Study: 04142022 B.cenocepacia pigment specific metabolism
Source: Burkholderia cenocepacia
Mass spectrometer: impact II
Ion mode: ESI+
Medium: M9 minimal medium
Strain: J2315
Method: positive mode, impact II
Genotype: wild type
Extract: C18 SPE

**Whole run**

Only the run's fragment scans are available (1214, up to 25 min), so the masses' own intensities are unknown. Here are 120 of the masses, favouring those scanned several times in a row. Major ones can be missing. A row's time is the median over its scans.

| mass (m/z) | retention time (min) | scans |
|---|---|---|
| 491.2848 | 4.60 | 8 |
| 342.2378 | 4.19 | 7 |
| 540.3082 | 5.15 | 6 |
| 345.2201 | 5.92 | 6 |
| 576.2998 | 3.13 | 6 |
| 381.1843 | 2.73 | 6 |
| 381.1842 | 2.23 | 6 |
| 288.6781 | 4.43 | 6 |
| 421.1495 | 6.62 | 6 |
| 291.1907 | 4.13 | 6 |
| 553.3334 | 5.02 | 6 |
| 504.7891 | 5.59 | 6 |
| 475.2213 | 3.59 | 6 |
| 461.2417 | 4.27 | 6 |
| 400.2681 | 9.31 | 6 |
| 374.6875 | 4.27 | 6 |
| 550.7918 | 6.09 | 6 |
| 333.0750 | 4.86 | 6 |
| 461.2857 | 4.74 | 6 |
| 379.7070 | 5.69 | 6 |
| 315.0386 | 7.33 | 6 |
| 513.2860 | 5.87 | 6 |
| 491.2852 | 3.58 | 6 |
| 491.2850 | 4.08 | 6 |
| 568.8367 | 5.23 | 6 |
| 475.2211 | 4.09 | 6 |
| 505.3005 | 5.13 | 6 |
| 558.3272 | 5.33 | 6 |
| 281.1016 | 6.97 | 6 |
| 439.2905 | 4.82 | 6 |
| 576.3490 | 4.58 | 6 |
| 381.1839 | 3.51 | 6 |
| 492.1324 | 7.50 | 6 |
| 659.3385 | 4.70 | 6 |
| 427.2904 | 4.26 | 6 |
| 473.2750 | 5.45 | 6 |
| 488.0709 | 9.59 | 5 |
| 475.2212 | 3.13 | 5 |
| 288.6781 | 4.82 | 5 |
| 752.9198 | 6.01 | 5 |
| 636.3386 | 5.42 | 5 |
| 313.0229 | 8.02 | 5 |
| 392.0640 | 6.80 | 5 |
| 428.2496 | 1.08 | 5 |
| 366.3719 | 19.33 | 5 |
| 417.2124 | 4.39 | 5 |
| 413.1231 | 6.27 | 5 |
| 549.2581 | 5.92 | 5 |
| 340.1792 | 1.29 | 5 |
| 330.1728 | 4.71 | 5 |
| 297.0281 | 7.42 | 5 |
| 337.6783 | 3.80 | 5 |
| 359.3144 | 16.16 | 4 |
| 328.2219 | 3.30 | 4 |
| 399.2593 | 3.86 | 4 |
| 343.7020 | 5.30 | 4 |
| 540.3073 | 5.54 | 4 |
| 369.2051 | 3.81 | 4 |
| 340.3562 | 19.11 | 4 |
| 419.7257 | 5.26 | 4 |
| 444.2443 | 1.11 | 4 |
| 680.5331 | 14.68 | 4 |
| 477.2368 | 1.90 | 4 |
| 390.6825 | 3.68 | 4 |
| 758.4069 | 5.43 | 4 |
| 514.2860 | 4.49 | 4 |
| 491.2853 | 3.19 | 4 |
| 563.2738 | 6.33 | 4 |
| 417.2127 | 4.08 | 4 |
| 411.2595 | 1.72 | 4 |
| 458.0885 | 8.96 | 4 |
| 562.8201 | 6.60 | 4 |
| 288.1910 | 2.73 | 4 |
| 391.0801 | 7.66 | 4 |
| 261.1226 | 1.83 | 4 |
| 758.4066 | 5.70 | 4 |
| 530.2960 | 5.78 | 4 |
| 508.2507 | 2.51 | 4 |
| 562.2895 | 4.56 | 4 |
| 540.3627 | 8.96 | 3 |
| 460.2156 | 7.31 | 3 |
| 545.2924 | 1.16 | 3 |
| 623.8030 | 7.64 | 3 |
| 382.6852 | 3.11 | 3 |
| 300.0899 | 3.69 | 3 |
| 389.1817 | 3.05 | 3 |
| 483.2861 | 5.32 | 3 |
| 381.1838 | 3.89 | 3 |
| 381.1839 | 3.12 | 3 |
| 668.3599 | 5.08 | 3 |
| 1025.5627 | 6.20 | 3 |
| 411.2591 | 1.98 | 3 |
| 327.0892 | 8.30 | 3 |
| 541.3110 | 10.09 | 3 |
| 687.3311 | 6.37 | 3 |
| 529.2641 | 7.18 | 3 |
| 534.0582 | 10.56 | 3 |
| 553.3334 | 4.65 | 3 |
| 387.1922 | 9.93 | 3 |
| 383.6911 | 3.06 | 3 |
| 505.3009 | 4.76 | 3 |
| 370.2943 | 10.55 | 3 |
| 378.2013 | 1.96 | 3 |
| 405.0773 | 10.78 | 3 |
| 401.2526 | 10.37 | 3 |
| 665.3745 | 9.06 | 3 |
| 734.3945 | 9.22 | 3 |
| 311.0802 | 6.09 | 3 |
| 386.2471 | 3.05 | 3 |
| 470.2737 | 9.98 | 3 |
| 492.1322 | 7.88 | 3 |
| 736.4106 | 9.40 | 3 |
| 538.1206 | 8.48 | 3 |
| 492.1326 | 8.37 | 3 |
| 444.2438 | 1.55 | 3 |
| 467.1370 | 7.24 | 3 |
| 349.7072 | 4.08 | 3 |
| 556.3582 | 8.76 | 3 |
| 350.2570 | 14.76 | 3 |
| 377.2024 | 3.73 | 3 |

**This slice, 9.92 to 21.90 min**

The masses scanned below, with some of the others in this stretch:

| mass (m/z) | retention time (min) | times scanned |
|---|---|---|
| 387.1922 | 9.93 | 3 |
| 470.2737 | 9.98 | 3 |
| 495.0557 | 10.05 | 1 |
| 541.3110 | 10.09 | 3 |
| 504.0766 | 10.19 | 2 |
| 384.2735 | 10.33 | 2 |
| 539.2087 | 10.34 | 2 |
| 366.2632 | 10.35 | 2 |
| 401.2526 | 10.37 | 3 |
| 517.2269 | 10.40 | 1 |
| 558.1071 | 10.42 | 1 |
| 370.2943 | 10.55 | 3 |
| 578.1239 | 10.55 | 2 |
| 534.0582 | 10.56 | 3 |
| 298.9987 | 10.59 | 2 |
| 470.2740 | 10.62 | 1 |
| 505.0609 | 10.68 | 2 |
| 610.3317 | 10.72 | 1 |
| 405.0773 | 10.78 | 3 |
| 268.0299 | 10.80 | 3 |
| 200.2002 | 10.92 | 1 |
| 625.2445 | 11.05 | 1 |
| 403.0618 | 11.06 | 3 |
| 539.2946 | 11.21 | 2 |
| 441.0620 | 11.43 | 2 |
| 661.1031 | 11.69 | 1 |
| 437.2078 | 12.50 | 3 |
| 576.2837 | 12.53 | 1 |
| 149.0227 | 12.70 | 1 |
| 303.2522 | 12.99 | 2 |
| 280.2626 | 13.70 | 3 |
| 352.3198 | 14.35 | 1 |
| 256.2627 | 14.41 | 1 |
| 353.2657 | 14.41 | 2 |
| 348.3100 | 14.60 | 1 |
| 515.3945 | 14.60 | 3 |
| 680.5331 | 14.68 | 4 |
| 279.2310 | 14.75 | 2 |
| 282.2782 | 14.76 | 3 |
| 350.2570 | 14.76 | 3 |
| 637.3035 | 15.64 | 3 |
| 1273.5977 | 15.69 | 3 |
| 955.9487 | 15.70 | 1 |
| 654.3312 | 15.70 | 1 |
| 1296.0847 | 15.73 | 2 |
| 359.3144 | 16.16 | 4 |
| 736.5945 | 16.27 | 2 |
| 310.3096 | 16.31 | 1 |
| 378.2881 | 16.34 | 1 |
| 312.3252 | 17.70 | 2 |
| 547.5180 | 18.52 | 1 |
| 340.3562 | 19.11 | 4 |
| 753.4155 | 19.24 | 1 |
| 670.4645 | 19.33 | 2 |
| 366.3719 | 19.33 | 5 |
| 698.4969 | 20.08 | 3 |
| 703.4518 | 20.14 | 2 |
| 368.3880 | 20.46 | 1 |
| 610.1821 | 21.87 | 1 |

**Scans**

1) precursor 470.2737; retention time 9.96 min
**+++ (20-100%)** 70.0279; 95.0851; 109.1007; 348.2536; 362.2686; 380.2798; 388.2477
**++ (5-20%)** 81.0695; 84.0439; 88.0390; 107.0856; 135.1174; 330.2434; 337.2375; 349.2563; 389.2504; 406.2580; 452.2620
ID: Likely formula C24H39NO8 ([M+H]+, ion C24H40NO8+). (p = 0.80).
Peak assignments: 452.2620: C24H38NO7+ loss of H2O; 406.2580: C23H36NO5+ loss of CH2O2 + H2O; 388.2477: C23H34NO4+; 362.2686: C22H36NO3+; 109.1007: C8H13+; 107.0856: C8H11+; 95.0851: C7H11+; 88.0390: C3H6NO2+; 84.0439: C4H6NO+; 81.0695: C6H9+; 70.0279: C3H4NO+

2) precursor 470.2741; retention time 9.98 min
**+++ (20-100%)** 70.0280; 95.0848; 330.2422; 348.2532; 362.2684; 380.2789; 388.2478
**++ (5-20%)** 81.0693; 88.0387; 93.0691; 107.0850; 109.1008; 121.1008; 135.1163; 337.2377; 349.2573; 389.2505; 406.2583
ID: Likely formula C24H39NO8 ([M+H]+, ion C24H40NO8+). (p = 0.80).
Peak assignments: 406.2583: C23H36NO5+ loss of CH2O2 + H2O; 388.2478: C23H34NO4+; 380.2789: C22H38NO4+ loss of C2H2O4; 362.2684: C22H36NO3+; 337.2377: C23H31NO+•; 330.2422: C21H32NO2+; 135.1163: C10H15+; 121.1008: C9H13+; 109.1008: C8H13+; 107.0850: C8H11+; 95.0848: C7H11+; 93.0691: C7H9+; 88.0387: C3H6NO2+; 81.0693: C6H9+; 70.0280: C3H4NO+

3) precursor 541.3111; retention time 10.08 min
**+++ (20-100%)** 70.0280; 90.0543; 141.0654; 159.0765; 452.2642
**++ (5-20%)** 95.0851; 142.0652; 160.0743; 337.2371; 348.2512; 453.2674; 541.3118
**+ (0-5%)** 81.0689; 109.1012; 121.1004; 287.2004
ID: Best ion formula, uncertain: C27H45N2O9+. (p = 0.68).
Peak assignments: 541.3118: C27H45N2O9+ precursor; 452.2642: C27H36N2O4+•; 348.2512: C21H34NO3+; 160.0743: C10H10NO+; 159.0765: C6H11N2O3+; 142.0652: C10H8N+; 141.0654: C6H9N2O2+; 121.1004: C9H13+; 109.1012: C8H13+; 95.0851: C7H11+; 90.0543: C3H8NO2+; 81.0689: C6H9+; 70.0280: C3H4NO+

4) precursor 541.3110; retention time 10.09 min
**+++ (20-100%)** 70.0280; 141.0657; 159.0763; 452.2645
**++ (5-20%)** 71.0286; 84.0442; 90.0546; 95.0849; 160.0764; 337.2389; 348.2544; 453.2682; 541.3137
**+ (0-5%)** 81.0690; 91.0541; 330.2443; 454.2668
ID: Best ion formula, uncertain: C27H45N2O9+. (p = 0.68).
Peak assignments: 541.3137: C27H45N2O9+ precursor; 452.2645: C27H36N2O4+•; 159.0763: C6H11N2O3+; 141.0657: C6H9N2O2+; 95.0849: C7H11+; 91.0541: C7H7+; 90.0546: C3H8NO2+; 84.0442: C4H6NO+; 81.0690: C6H9+; 70.0280: C3H4NO+

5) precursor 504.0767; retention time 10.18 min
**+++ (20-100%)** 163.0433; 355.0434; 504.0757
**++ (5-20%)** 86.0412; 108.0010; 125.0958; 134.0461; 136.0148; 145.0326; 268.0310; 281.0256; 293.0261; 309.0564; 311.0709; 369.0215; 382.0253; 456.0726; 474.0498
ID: Precursor loses CH4S to 456.0726. Low-mass fragments fit 134.0461 C5H4N5+, 125.0958 C8H13O+.

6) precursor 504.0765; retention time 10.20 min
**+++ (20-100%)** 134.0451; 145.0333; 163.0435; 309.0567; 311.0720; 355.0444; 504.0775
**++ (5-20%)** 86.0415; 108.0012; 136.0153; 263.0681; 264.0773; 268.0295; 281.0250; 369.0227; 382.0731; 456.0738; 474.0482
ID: Precursor loses CH4S to 456.0738. Low-mass fragments fit 134.0451 C5H4N5+.

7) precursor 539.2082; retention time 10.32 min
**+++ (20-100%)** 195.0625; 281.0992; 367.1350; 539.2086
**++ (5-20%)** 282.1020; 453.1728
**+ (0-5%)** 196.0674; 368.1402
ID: The ion is C24H36NaO12+. (p = 1.00).
Peak assignments: 539.2086: C24H36NaO12+ precursor; 453.1728: C22H29O10+; 367.1350: C16H24NaO8+; 281.0992: C12H18NaO6+; 195.0625: C8H12NaO4+

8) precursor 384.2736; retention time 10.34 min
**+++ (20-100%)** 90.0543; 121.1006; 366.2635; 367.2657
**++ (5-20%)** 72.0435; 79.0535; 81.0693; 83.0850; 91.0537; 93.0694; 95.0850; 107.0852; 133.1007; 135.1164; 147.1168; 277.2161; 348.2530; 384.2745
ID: Likely formula C21H37NO5 ([M+H]+, ion C21H38NO5+). (p = 0.91).
Peak assignments: 384.2745: C21H38NO5+ precursor; 366.2635: C21H36NO4+ loss of H2O; 348.2530: C21H34NO3+ loss of 2 H2O; 277.2161: C18H29O2+; 147.1168: C11H15+; 135.1164: C10H15+; 133.1007: C10H13+; 121.1006: C9H13+; 107.0852: C8H11+; 95.0850: C7H11+; 93.0694: C7H9+; 91.0537: C7H7+; 90.0543: C3H8NO2+; 83.0850: C6H11+; 81.0693: C6H9+; 79.0535: C6H7+; 72.0435: C3H6NO+

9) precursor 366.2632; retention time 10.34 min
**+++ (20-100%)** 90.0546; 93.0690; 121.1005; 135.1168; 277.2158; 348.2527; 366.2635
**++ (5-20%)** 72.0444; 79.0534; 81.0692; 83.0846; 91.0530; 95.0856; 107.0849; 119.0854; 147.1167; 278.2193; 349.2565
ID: Comes out with scan 8, and together they fit one molecule, C21H37NO5, as [M+H]+ there and [M+H-H2O]+ here. That would make the ion C21H36NO4+.
Peak assignments: 366.2635: C21H36NO4+ precursor; 348.2527: C21H34NO3+ loss of H2O; 277.2158: C18H29O2+ loss of C3H7NO2; 147.1167: C11H15+; 135.1168: C10H15+; 121.1005: C9H13+; 119.0854: C9H11+; 107.0849: C8H11+; 95.0856: C7H11+; 93.0690: C7H9+; 91.0530: C7H7+; 90.0546: C3H8NO2+; 83.0846: C6H11+; 81.0692: C6H9+; 79.0534: C6H7+; 72.0444: C3H6NO+

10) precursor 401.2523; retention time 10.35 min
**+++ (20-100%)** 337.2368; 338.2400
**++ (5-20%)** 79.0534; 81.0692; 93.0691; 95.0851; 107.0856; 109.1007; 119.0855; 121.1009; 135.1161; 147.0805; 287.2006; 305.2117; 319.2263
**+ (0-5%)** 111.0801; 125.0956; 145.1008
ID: Likely formula C21H36O7 ([M+H]+, ion C21H37O7+). (p = 0.78).
Peak assignments: 337.2368: C20H33O4+ loss of CH2O2 + H2O; 319.2263: C20H31O3+; 147.0805: C10H11O+; 145.1008: C11H13+; 135.1161: C10H15+; 125.0956: C8H13O+; 121.1009: C9H13+; 119.0855: C9H11+; 111.0801: C7H11O+; 109.1007: C8H13+; 107.0856: C8H11+; 95.0851: C7H11+; 93.0691: C7H9+; 81.0692: C6H9+; 79.0534: C6H7+

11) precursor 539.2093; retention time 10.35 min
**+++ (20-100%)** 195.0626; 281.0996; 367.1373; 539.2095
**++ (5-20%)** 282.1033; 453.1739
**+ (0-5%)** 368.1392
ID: The ion is C24H36NaO12+.

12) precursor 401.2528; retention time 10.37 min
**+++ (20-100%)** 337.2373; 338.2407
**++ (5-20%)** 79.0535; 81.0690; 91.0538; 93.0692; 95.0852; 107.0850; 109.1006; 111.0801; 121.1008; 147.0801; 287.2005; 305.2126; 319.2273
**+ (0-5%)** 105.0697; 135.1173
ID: Likely formula C21H36O7 ([M+H]+, ion C21H37O7+).

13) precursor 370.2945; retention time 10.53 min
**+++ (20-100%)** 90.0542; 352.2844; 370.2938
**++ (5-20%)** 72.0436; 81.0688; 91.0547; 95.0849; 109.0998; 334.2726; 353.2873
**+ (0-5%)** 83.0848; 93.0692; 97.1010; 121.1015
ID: The ion is C21H40NO4+. (p = 1.00).
Peak assignments: 370.2938: C21H40NO4+ precursor; 352.2844: C21H38NO3+ loss of H2O; 334.2726: C21H36NO2+ loss of 2 H2O; 121.1015: C9H13+; 109.0998: C8H13+; 97.1010: C7H13+; 95.0849: C7H11+; 93.0692: C7H9+; 90.0542: C3H8NO2+; 83.0848: C6H11+; 81.0688: C6H9+; 72.0436: C3H6NO+

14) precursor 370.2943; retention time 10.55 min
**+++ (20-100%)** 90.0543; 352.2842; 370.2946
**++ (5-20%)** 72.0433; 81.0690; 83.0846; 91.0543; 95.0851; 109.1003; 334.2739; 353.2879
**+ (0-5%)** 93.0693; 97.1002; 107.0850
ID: The ion is C21H40NO4+. (p = 1.00).
Peak assignments: 370.2946: C21H40NO4+ precursor; 352.2842: C21H38NO3+ loss of H2O; 109.1003: C8H13+; 107.0850: C8H11+; 97.1002: C7H13+; 95.0851: C7H11+; 93.0693: C7H9+; 91.0543: C7H7+; 90.0543: C3H8NO2+; 83.0846: C6H11+; 81.0690: C6H9+; 72.0433: C3H6NO+

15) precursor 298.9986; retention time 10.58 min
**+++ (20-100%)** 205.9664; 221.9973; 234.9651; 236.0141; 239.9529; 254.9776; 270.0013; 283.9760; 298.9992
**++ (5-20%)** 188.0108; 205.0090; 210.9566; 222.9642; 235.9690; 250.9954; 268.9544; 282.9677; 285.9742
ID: Reads as inorganic or metal-containing ion. (p = 0.80)

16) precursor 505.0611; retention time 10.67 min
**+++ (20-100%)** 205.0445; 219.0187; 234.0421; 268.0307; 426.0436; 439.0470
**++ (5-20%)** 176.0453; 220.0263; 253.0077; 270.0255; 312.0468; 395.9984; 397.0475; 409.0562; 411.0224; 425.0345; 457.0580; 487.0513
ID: Precursor loses CH4S to 457.0580.

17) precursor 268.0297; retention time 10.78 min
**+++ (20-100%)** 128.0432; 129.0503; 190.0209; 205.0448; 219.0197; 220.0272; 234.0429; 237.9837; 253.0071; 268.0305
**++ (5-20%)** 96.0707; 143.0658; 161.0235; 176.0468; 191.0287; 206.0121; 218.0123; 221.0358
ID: Precursor loses H2S to 234.0429, CH4S to 220.0272.

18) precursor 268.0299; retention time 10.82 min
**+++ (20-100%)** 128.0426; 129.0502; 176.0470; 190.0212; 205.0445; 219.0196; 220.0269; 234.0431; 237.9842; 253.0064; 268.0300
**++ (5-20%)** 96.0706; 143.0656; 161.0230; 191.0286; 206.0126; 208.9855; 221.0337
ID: Precursor loses H2S to 234.0431, CH4S to 220.0269.

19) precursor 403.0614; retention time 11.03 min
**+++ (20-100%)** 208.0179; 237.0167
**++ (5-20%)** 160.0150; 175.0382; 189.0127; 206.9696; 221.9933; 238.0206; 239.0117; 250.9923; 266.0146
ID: Ranked ion formulas (unconfirmed): C15H19N2O7S2+ 0.50; C17H16N4O4PS+ 0.09. The first would be C15H18N2O7S2 as [M+H]+. If C15H19N2O7S2+: assigned product ions: 266.0146 C8H12NO5S2+, 239.0117 C9H7N2O4S+, 206.9696 C4H3N2O6S+, 189.0127 C5H5N2O6+, 175.0382 C10H7O3+.

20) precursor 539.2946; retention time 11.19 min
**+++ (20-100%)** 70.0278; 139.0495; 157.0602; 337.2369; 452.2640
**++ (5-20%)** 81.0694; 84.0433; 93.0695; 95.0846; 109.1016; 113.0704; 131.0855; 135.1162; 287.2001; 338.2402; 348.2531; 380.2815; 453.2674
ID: Best ion formula, uncertain: C27H43N2O9+. (p = 0.59).
Peak assignments: 337.2369: C20H33O4+; 287.2001: C19H27O2+; 157.0602: C6H9N2O3+; 139.0495: C6H7N2O2+; 135.1162: C10H15+; 131.0855: C10H11+; 113.0704: C5H9N2O+; 109.1016: C8H13+; 95.0846: C7H11+; 93.0695: C7H9+; 84.0433: C4H6NO+; 81.0694: C6H9+; 70.0278: C3H4NO+

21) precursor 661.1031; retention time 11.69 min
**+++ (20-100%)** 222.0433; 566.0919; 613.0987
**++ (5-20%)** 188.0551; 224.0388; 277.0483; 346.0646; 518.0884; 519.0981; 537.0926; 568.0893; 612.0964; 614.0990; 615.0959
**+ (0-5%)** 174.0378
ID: Precursor loses CH2O2 to 615.0959, CH4S to 613.0987.

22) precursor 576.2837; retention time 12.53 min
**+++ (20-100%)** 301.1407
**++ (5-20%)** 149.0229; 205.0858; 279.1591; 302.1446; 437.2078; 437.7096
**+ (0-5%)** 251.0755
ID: Not annotated.

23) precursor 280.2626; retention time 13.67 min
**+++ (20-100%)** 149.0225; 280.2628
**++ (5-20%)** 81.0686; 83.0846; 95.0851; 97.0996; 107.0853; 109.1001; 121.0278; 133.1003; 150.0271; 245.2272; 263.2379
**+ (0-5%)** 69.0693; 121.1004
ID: The ion is C18H34NO+. A better scan would help confirm this. Much of the strong signal is not assigned to this ion.

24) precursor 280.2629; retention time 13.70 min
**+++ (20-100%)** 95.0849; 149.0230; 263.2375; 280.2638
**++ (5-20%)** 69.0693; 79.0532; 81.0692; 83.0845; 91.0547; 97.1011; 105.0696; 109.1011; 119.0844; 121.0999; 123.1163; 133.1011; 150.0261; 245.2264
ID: The ion is C18H34NO+.

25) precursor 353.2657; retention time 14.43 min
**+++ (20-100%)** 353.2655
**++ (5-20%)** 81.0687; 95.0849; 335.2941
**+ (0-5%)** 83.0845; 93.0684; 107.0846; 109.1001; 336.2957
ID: Best ion formula, uncertain: C19H38NaO4+. This ion alone may not settle the call. (p = 0.80).
Peak assignments: 353.2655: C19H38NaO4+ precursor; 109.1001: C8H13+; 107.0846: C8H11+; 95.0849: C7H11+; 83.0845: C6H11+; 81.0687: C6H9+

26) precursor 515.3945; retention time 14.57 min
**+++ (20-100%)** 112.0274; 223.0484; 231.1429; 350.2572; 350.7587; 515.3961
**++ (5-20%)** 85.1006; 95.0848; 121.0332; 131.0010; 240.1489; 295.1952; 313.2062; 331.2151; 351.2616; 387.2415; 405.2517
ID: Low-mass fragments fit 95.0848 C7H11+, 85.1006 C6H13+.

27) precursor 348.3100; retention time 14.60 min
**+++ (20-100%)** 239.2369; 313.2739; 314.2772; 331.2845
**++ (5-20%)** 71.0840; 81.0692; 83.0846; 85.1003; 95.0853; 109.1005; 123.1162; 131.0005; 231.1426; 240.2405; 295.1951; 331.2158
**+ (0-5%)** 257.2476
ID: Tentatively the lipid MG 16:0 (C19H38O4, [M+NH4]+).

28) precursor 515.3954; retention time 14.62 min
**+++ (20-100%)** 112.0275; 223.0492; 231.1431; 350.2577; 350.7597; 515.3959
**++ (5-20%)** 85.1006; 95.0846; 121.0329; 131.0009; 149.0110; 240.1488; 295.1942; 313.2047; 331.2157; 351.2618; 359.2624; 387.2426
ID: Low-mass fragments fit 85.1006 C6H13+.

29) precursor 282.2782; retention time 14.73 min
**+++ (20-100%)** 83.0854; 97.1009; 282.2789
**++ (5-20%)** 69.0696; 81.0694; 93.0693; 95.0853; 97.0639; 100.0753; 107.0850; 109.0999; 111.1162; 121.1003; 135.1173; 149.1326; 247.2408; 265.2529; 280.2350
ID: Likely formula C18H35NO ([M+H]+, ion C18H36NO+). (p = 0.77).
Peak assignments: 282.2789: C18H36NO+ precursor; 247.2408: C18H31+ loss of H2O + NH3; 149.1326: C11H17+; 121.1003: C9H13+; 111.1162: C8H15+; 109.0999: C8H13+; 107.0850: C8H11+; 100.0753: C5H10NO+; 97.1009: C7H13+; 97.0639: C6H9O+; 95.0853: C7H11+; 93.0693: C7H9+; 83.0854: C6H11+; 81.0694: C6H9+; 69.0696: C5H9+

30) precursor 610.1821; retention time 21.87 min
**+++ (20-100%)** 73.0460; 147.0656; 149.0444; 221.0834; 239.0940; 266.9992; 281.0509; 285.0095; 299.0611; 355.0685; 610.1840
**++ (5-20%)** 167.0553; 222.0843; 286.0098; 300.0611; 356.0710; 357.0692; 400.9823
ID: Low-mass fragments fit 167.0553 C6H7N4O2+, 147.0656 C7H7N4+.

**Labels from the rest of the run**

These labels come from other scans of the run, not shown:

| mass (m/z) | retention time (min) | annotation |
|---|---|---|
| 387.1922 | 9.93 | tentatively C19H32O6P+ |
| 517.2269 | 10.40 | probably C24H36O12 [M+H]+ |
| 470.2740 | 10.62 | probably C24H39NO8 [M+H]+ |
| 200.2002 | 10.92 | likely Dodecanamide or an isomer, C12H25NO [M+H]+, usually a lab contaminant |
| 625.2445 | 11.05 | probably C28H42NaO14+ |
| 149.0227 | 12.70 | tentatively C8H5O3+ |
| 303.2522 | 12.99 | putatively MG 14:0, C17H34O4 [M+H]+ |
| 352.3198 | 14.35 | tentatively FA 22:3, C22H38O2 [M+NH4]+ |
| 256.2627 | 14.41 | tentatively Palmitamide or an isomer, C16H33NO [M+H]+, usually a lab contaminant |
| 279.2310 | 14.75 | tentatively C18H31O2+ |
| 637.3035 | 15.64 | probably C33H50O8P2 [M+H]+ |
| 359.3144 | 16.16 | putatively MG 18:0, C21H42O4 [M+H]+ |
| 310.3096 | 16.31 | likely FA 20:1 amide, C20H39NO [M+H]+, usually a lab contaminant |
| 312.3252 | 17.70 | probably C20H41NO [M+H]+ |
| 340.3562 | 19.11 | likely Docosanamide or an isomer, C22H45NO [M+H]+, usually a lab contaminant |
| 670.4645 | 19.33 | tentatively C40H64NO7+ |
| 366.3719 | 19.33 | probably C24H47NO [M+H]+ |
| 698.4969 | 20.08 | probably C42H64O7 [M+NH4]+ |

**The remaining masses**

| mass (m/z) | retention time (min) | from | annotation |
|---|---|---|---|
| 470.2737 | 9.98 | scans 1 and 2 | probably C24H39NO8 [M+H]+ |
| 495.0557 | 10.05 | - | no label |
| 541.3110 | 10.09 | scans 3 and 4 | tentatively C27H45N2O9+ |
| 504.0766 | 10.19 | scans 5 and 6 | no label |
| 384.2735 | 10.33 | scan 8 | probably C21H37NO5 [M+H]+ |
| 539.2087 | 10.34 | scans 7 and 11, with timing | probably [M+Na]+ of the molecule that gives 517.2269 (C24H36O12) |
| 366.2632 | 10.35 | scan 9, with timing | probably [M+H-H2O]+ of the molecule that gives 384.2735 (C21H37NO5) |
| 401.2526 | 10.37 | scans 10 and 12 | probably C21H36O7 [M+H]+ |
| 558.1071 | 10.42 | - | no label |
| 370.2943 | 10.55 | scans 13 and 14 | C21H40NO4+ |
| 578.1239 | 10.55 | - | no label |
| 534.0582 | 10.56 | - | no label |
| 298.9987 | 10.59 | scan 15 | probably an inorganic or metal-containing ion |
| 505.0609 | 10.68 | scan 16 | no label |
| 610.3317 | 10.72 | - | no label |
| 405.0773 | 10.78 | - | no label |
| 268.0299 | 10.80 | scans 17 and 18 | no label |
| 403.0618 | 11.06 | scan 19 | no label |
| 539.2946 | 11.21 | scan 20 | tentatively C27H43N2O9+ |
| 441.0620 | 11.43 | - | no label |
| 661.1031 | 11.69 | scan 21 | no label |
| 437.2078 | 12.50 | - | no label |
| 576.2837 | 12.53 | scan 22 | no label |
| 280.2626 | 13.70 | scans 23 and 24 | probably C18H34NO+ (the spectrum may be mixed) |
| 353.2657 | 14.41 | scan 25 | tentatively C19H38NaO4+ |
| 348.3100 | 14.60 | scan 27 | tentatively MG 16:0, C19H38O4 [M+NH4]+ |
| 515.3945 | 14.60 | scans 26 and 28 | no label |
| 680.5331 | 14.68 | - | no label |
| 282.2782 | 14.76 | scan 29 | probably C18H35NO [M+H]+ |
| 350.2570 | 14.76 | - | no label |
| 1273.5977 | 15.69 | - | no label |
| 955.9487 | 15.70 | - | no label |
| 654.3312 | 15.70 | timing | probably [M+NH4]+ of the molecule that gives 637.3035 (C33H50O8P2) |
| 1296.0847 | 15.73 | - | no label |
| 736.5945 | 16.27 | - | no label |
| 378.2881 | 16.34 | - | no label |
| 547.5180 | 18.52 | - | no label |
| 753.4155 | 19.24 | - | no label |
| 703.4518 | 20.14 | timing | probably [M+Na]+ of the molecule that gives 698.4969 (C42H64O7) |
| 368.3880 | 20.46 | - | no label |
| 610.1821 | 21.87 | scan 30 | no label |

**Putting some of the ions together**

- At 10.33 min, 2 masses probably come from one molecule, C21H37NO5: 384.2735 [M+H]+ and 366.2632 [M+H-H2O]+.
- At 10.40 min, 2 masses probably come from one molecule, C24H36O12: 517.2269 [M+H]+ and 539.2087 [M+Na]+.
- At 15.64 min, 2 masses probably come from one molecule, C33H50O8P2: 637.3035 [M+H]+ and 654.3312 [M+NH4]+.
- At 20.08 min, 2 masses probably come from one molecule, C42H64O7: 698.4969 [M+NH4]+ and 703.4518 [M+Na]+.